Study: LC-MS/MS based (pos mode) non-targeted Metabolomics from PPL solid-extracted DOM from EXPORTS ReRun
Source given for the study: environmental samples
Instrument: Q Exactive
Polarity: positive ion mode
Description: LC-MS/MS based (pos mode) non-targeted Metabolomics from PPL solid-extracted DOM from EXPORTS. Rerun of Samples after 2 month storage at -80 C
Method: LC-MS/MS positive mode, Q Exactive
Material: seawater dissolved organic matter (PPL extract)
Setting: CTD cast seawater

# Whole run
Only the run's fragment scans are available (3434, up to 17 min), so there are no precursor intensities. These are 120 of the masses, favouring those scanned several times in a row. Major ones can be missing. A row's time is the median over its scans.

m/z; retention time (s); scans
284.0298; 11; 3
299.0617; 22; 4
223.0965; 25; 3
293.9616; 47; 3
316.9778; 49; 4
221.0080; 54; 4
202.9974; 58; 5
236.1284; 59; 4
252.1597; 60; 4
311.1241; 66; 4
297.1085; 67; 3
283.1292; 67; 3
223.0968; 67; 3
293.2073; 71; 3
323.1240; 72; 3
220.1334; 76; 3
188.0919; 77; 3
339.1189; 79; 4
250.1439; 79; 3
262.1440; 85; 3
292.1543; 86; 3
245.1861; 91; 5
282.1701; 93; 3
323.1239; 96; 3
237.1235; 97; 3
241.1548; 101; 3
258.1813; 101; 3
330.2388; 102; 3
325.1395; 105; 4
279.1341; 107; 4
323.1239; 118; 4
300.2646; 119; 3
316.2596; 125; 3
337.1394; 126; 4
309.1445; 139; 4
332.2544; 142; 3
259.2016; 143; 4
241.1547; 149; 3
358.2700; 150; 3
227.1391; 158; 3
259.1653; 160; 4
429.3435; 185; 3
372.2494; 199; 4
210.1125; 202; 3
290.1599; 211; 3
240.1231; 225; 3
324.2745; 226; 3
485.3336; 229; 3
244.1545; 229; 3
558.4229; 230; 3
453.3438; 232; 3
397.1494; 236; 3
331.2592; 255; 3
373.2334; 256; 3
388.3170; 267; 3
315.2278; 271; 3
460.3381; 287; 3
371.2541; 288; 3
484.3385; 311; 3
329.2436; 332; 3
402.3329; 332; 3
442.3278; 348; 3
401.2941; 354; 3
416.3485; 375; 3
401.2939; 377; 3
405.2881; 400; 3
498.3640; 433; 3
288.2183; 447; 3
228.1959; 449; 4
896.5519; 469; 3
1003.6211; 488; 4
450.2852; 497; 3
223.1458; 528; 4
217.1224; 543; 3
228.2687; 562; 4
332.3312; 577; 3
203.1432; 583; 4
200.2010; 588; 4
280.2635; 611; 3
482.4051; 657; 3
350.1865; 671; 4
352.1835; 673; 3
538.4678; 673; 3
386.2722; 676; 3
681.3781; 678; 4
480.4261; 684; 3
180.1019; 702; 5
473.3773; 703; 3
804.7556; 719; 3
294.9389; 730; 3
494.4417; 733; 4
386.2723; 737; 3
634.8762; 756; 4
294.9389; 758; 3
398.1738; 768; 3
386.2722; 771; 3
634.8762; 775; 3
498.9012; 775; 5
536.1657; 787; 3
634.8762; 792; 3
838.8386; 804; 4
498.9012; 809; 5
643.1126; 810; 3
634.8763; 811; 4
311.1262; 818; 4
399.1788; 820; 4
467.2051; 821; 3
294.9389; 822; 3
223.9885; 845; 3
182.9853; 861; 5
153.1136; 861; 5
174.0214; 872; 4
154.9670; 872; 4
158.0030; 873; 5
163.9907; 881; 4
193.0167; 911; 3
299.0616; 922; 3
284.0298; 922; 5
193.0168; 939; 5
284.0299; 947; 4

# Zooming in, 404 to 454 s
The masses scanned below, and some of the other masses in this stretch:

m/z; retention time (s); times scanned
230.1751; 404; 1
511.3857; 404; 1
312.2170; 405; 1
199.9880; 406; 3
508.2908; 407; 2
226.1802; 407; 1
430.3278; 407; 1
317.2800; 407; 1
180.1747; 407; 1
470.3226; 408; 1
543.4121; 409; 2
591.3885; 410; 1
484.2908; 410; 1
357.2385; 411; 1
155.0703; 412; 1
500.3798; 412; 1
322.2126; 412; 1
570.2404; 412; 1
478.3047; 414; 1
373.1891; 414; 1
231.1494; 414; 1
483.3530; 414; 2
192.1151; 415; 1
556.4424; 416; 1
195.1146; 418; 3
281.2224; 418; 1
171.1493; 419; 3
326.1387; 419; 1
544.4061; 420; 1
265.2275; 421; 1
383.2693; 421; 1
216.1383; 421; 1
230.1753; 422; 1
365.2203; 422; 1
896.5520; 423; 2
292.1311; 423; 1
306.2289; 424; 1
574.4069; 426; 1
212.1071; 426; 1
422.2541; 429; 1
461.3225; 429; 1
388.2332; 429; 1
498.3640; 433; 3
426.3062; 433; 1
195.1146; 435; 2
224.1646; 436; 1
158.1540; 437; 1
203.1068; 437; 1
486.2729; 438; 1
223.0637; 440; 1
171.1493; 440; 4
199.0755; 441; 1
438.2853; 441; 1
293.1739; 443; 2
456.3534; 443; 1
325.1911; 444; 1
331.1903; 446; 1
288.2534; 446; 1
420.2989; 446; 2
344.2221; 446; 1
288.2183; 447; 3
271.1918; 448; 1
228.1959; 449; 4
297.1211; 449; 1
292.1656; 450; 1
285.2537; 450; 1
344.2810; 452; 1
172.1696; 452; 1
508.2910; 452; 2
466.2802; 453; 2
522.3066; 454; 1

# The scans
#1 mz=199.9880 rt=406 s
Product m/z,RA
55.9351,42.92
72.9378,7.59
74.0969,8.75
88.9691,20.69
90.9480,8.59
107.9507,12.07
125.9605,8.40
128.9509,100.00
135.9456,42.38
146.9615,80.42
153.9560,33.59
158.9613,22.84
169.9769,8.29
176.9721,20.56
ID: Reads as inorganic or metal-containing ion.

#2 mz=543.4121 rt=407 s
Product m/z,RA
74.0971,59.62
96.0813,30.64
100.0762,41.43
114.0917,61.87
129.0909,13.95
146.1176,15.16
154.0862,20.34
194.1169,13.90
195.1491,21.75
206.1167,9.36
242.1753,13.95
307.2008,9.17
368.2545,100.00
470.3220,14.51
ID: By mass alone: 154.0862 C8H12NO2+, 146.1176 C7H16NO2+, 114.0917 C6H12NO+, 100.0762 C5H10NO+, 96.0813 C6H10N+, 74.0971 C4H12N+. Ranked ion formulas (unconfirmed): C28H55N4O6+ 0.08.

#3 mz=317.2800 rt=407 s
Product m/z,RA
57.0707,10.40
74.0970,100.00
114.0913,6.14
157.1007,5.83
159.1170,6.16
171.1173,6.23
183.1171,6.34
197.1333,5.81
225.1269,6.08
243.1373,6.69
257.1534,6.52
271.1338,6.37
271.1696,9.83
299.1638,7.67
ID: By mass alone: 114.0913 C6H12NO+, 74.0970 C4H12N+. Ranked ion formulas (unconfirmed): C17H37N2O3+ 0.21.

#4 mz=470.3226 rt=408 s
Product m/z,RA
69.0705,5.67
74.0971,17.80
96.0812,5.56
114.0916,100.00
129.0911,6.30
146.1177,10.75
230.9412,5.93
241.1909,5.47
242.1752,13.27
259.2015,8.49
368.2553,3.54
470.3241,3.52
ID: Ion formula probably C24H44N3O6+.
Fragment ions:
  m/z 69.0705 C5H9+
  m/z 74.0971 C4H12N+
  m/z 96.0812 C6H10N+
  m/z 114.0916 C6H12NO+
  m/z 129.0911 C7H13O2+
  m/z 146.1177 C7H16NO2+
  m/z 241.1909 C13H25N2O2+
  m/z 242.1752 C13H24NO3+
  m/z 259.2015 C13H27N2O3+
  m/z 470.3241 C24H44N3O6+ precursor

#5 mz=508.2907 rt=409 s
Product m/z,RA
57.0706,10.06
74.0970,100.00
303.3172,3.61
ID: Ion formula probably C27H42NO8+. This scan alone may not settle the call.
Fragment ions:
  m/z 57.0706 C4H9+
  m/z 74.0970 C4H12N+

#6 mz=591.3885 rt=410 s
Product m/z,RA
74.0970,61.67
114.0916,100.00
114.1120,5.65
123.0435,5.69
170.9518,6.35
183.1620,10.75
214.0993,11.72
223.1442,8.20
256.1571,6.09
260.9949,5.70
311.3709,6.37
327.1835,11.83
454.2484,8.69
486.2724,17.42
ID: By mass alone: 114.0916 C6H12NO+, 74.0970 C4H12N+.

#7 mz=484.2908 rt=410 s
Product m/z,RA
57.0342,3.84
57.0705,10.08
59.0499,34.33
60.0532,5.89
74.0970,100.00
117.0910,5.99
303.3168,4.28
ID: By mass alone: 117.0910 C6H13O2+, 74.0970 C4H12N+, 57.0705 C4H9+.

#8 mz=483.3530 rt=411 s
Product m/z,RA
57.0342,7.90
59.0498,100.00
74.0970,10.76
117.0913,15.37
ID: PPG (8), C24H50O9, [M+H]+, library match (level 2). SMILES CC(O)COC(C)COC(C)COC(C)COC(C)COC(C)COC(C)COC(C)CO.
Fragment ions:
  m/z 57.0342 C3H5O+
  m/z 59.0498 C3H7O+
  m/z 117.0913 C6H13O2+

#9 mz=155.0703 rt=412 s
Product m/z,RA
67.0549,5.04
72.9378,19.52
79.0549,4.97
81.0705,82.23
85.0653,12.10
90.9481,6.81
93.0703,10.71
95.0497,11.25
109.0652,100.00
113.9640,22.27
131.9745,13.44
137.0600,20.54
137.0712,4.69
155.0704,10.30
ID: C8H11O3+; most likely C8H10O3 as [M+H]+. No structure assigned.
Fragment ions:
  m/z 67.0549 C5H7+
  m/z 79.0549 C6H7+
  m/z 81.0705 C6H9+
  m/z 85.0653 C5H9O+
  m/z 93.0703 C7H9+
  m/z 95.0497 C6H7O+
  m/z 109.0652 C7H9O+
  m/z 137.0600 C8H9O2+
  m/z 155.0704 C8H11O3+ precursor

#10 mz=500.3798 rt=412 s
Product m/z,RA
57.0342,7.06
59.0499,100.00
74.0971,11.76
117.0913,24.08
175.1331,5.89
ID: Comes out with scan 8, and the two masses fit one molecule, C24H50O9, as [M+H]+ there and [M+NH4]+ here. [M+NH4]+ of C24H50O9, probably PPG (8), CC(O)COC(C)COC(C)COC(C)COC(C)COC(C)COC(C)COC(C)CO.
Fragment ions:
  m/z 57.0342 C3H5O+
  m/z 59.0499 C3H7O+
  m/z 117.0913 C6H13O2+
  m/z 175.1331 C9H19O3+
Ranked candidates for C24H50O9 [M+NH4]+:
  PPG (8), CC(O)COC(C)COC(C)COC(C)COC(C)COC(C)COC(C)COC(C)CO (72%)
  CC(O)COC(C)COC(C)COC(C)COCC(C)OCC(C)OCC(C)OCC(C)O (6%)
  other (22%)

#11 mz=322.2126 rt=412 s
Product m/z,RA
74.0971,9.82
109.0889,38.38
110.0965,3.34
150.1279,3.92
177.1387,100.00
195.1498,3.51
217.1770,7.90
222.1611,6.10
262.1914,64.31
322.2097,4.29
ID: Ion formula probably C17H28N3O3+.
Fragment ions:
  m/z 74.0971 C4H12N+
  m/z 177.1387 C11H17N2+
  m/z 222.1611 C12H20N3O+
  m/z 262.1914 C15H24N3O+
  m/z 322.2097 C17H28N3O3+ precursor

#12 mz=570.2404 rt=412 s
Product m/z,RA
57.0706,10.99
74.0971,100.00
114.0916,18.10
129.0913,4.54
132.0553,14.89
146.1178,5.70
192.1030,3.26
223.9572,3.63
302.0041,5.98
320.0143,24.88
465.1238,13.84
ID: By mass alone: 146.1178 C7H16NO2+, 114.0916 C6H12NO+, 74.0971 C4H12N+.

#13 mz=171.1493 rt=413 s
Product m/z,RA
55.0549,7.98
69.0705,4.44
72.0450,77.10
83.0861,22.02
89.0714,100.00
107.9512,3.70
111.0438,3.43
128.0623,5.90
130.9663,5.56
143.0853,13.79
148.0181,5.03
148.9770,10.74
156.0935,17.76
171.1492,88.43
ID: C9H19N2O+; most likely C9H18N2O as [M+H]+. No structure assigned.
Fragment ions:
  m/z 55.0549 C4H7+
  m/z 69.0705 C5H9+
  m/z 72.0450 C3H6NO+
  m/z 83.0861 C6H11+
  m/z 89.0714 C3H9N2O+
  m/z 171.1492 C9H19N2O+ precursor
Ranked candidates for C9H18N2O [M+H]+:
  3-Cyclohexyl-1,1-dimethylurea, CN(C)C(=O)NC1CCCCC1 (49%)
  other (51%)

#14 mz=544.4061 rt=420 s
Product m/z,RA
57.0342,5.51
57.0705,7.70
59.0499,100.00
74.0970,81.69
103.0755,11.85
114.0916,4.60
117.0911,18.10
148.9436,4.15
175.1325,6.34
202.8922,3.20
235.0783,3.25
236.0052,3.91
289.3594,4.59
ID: Ion formula probably C26H58NO10+.
Fragment ions:
  m/z 57.0342 C3H5O+
  m/z 57.0705 C4H9+
  m/z 59.0499 C3H7O+
  m/z 103.0755 C5H11O2+
  m/z 117.0911 C6H13O2+
  m/z 175.1325 C9H19O3+

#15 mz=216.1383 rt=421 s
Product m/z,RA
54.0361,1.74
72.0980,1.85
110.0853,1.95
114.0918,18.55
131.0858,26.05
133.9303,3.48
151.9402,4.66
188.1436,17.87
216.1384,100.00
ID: The ion is C14H18NO+.
Fragment ions:
  m/z 114.0918 C6H12NO+
  m/z 131.0858 C10H11+
  m/z 188.1436 C13H18N+
  m/z 216.1384 C14H18NO+ precursor

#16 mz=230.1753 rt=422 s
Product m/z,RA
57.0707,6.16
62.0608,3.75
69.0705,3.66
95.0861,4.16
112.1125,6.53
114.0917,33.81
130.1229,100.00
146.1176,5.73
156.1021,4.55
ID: C12H24NO3+; most likely C12H23NO3 as [M+H]+. No structure assigned.
Fragment ions:
  m/z 57.0707 C4H9+
  m/z 95.0861 C7H11+
  m/z 112.1125 C7H14N+
  m/z 114.0917 C6H12NO+
  m/z 130.1229 C7H16NO+
  m/z 146.1176 C7H16NO2+
  m/z 156.1021 C8H14NO2+
Ranked candidates for C12H23NO3 [M+H]+:
  Icaridin, CCC(C)OC(=O)N1CCCCC1CCO (11%)
  methyl 6-(pentanoylamino)hexanoate, CCCCC(=O)NCCCCCC(=O)OC (6%)
  other (83%)

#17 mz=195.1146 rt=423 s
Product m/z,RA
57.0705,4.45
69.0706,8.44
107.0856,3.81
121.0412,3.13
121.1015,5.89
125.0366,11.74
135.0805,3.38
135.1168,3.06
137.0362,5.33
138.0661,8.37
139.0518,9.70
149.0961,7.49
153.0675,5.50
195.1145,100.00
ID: C8H20O3P+; most likely C8H19O3P as [M+H]+. No structure assigned. Class: Organic phosphonic acids and derivatives.
Fragment ions:
  m/z 57.0705 C4H9+
  m/z 69.0706 C5H9+
  m/z 107.0856 C8H11+
  m/z 125.0366 C3H10O3P+
  m/z 137.0362 C4H10O3P+
  m/z 139.0518 C4H12O3P+
  m/z 153.0675 C5H14O3P+
  m/z 195.1145 C8H20O3P+ precursor
Ranked candidates for C8H19O3P [M+H]+:
  Octylphosphonic acid, CCCCCCCCP(=O)(O)O (12%)
  other (88%)

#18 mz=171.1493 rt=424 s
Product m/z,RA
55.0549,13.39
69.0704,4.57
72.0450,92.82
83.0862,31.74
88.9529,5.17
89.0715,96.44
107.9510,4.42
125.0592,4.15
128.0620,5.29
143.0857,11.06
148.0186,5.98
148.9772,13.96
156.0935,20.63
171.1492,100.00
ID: C9H19N2O+; most likely C9H18N2O as [M+H]+. No structure assigned.
Fragment ions:
  m/z 55.0549 C4H7+
  m/z 69.0704 C5H9+
  m/z 72.0450 C3H6NO+
  m/z 83.0862 C6H11+
  m/z 89.0715 C3H9N2O+
  m/z 171.1492 C9H19N2O+ precursor
Ranked candidates for C9H18N2O [M+H]+:
  3-Cyclohexyl-1,1-dimethylurea, CN(C)C(=O)NC1CCCCC1 (49%)
  other (51%)

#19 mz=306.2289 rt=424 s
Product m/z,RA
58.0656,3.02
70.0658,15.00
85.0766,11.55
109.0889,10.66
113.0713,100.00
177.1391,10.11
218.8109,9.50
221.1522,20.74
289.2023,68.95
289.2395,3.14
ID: Ion formula probably C16H28N5O+.
Fragment ions:
  m/z 70.0658 C4H8N+
  m/z 85.0766 C4H9N2+
  m/z 113.0713 C5H9N2O+
  m/z 177.1391 C11H17N2+
  m/z 221.1522 C12H19N3O+•
  m/z 289.2023 C16H25N4O+

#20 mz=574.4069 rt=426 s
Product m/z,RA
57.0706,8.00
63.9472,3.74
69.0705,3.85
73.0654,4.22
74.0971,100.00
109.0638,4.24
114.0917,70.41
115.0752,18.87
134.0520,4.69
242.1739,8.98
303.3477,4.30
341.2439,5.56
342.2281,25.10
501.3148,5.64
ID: By mass alone: 115.0752 C6H11O2+, 114.0917 C6H12NO+, 74.0971 C4H12N+. Ranked ion formulas (unconfirmed): C29H56N3O8+ 0.42.

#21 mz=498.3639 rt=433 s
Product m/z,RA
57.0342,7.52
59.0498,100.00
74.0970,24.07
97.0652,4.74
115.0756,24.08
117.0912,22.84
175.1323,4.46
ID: The ion is C24H52NO9+. Class: Organooxygen compounds.
Fragment ions:
  m/z 57.0342 C3H5O+
  m/z 59.0498 C3H7O+
  m/z 97.0652 C6H9O+
  m/z 115.0756 C6H11O2+
  m/z 117.0912 C6H13O2+

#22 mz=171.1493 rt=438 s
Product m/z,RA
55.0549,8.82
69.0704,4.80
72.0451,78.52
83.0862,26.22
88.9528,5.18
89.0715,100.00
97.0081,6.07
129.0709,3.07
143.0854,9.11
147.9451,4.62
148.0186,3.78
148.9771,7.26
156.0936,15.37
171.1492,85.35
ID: C9H19N2O+; most likely C9H18N2O as [M+H]+. No structure assigned.
Fragment ions:
  m/z 55.0549 C4H7+
  m/z 69.0704 C5H9+
  m/z 72.0451 C3H6NO+
  m/z 83.0862 C6H11+
  m/z 89.0715 C3H9N2O+
  m/z 171.1492 C9H19N2O+ precursor
Ranked candidates for C9H18N2O [M+H]+:
  3-Cyclohexyl-1,1-dimethylurea, CN(C)C(=O)NC1CCCCC1 (49%)
  other (51%)

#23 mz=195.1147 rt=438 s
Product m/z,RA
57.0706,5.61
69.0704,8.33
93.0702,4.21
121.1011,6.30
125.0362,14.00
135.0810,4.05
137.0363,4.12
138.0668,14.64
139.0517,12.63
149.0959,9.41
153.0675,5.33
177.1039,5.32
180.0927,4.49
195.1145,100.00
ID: Precursor loses H2O to 177.1039, C3H6 to 153.0675, C4H8 to 139.0517. By mass alone: 135.0810 C9H11O+, 121.1011 C9H13+, 93.0702 C7H9+, 69.0704 C5H9+.

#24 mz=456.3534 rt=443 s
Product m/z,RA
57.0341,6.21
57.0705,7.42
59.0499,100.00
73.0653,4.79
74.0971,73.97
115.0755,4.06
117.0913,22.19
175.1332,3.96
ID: Ion formula probably C22H50NO8+.
Fragment ions:
  m/z 57.0341 C3H5O+
  m/z 57.0705 C4H9+
  m/z 59.0499 C3H7O+
  m/z 73.0653 C4H9O+
  m/z 115.0755 C6H11O2+
  m/z 117.0913 C6H13O2+

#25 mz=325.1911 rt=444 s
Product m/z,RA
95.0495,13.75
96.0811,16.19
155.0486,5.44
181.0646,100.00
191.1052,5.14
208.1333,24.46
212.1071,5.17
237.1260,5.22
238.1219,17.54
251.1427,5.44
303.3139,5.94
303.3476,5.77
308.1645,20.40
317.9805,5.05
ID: The ion is C20H25N2O2+.
Fragment ions:
  m/z 95.0495 C6H7O+
  m/z 96.0811 C6H10N+
  m/z 155.0486 C11H7O+
  m/z 181.0646 C13H9O+
  m/z 208.1333 C12H18NO2+
  m/z 212.1071 C14H14NO+
  m/z 308.1645 C20H22NO2+

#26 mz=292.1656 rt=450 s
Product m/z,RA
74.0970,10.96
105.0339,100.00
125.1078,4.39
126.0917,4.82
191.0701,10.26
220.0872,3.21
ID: Ion formula probably C15H22N3O3+.
Fragment ions:
  m/z 74.0970 C4H12N+
  m/z 105.0339 C7H5O+
  m/z 125.1078 C7H13N2+
  m/z 126.0917 C7H12NO+
  m/z 191.0701 C11H11O3+

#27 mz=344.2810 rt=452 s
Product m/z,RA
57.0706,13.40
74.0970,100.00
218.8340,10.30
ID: By mass alone: 74.0970 C4H12N+.

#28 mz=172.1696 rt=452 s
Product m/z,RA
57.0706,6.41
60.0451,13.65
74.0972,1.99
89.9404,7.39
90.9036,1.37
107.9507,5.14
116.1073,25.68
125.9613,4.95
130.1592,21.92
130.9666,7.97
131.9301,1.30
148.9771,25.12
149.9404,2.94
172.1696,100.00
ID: Tentatively N,N-Dibutylacetamide, CCCCN(CCCC)C(C)=O (C10H21NO, [M+H]+). Class: Carboxylic acids and derivatives.
Fragment ions:
  m/z 57.0706 C4H9+
  m/z 60.0451 C2H6NO+
  m/z 74.0972 C4H12N+
  m/z 116.1073 C6H14NO+
  m/z 130.1592 C8H20N+
  m/z 172.1696 C10H22NO+ precursor
Ranked candidates for C10H21NO [M+H]+:
  N,N-Dibutylacetamide, CCCCN(CCCC)C(C)=O (67%)
  other (33%)

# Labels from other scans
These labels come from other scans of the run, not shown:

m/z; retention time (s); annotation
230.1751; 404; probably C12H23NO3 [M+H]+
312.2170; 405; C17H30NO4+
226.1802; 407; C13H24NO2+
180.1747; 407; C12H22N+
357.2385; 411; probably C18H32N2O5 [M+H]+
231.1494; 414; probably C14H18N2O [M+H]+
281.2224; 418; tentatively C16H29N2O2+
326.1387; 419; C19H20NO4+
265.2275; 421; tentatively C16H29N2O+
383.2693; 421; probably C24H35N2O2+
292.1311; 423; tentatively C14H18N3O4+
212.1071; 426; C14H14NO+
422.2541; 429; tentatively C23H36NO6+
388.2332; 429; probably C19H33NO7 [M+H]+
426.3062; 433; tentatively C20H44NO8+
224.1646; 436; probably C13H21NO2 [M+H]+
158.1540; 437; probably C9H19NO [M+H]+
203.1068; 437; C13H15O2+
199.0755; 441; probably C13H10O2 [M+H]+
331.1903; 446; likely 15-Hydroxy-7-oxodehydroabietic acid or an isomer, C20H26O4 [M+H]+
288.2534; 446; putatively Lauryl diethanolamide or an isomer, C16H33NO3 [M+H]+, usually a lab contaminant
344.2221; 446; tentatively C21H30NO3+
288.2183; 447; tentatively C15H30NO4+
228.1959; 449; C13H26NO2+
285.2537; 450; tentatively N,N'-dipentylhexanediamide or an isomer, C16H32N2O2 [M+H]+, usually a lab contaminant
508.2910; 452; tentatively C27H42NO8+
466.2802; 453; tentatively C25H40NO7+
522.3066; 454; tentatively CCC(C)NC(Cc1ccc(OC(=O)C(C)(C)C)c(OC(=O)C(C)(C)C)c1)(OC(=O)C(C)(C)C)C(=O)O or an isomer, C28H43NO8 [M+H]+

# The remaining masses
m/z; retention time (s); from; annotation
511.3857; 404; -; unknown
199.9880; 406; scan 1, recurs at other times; probably an inorganic or metal-containing ion (perhaps background, or a peak's tail)
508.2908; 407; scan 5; tentatively C27H42NO8+
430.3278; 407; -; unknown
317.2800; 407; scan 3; unknown
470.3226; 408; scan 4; tentatively C24H44N3O6+
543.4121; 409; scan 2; unknown
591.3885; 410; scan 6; unknown
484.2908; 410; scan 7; unknown
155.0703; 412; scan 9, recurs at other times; probably C8H10O3 [M+H]+ (perhaps background, or a peak's tail)
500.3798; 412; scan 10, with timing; probably [M+NH4]+ of the molecule that gives 483.3530 (putatively PPG (8)), usually a lab contaminant
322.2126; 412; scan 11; tentatively C17H28N3O3+
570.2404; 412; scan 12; unknown
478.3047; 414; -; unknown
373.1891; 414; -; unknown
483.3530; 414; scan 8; putatively PPG (8), C24H50O9 [M+H]+, usually a lab contaminant
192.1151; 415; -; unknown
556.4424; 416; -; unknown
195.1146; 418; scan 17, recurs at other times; probably C8H19O3P [M+H]+ (perhaps background, or a peak's tail)
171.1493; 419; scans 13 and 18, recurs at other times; probably C9H18N2O [M+H]+ (perhaps background, or a peak's tail)
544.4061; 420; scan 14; tentatively C26H58NO10+
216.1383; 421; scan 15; C14H18NO+
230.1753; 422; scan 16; probably C12H23NO3 [M+H]+
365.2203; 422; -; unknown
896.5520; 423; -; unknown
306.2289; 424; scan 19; tentatively C16H28N5O+
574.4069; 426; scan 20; unknown
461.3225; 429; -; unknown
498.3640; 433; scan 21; C24H52NO9+
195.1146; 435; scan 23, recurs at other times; unknown (perhaps background, or a peak's tail)
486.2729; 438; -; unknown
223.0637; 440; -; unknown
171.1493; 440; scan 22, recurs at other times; probably C9H18N2O [M+H]+ (perhaps background, or a peak's tail)
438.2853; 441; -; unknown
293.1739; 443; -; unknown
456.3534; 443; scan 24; tentatively C22H50NO8+
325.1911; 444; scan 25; C20H25N2O2+
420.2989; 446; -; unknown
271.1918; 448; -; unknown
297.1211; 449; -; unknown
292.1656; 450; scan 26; tentatively C15H22N3O3+
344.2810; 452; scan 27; unknown
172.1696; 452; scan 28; tentatively N,N-Dibutylacetamide, C10H21NO [M+H]+, usually a lab contaminant

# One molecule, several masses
- At 414 s, 2 masses probably come from one molecule, putatively PPG (8) (C24H50O9), usually a lab contaminant: 483.3530 [M+H]+ and 500.3798 [M+NH4]+.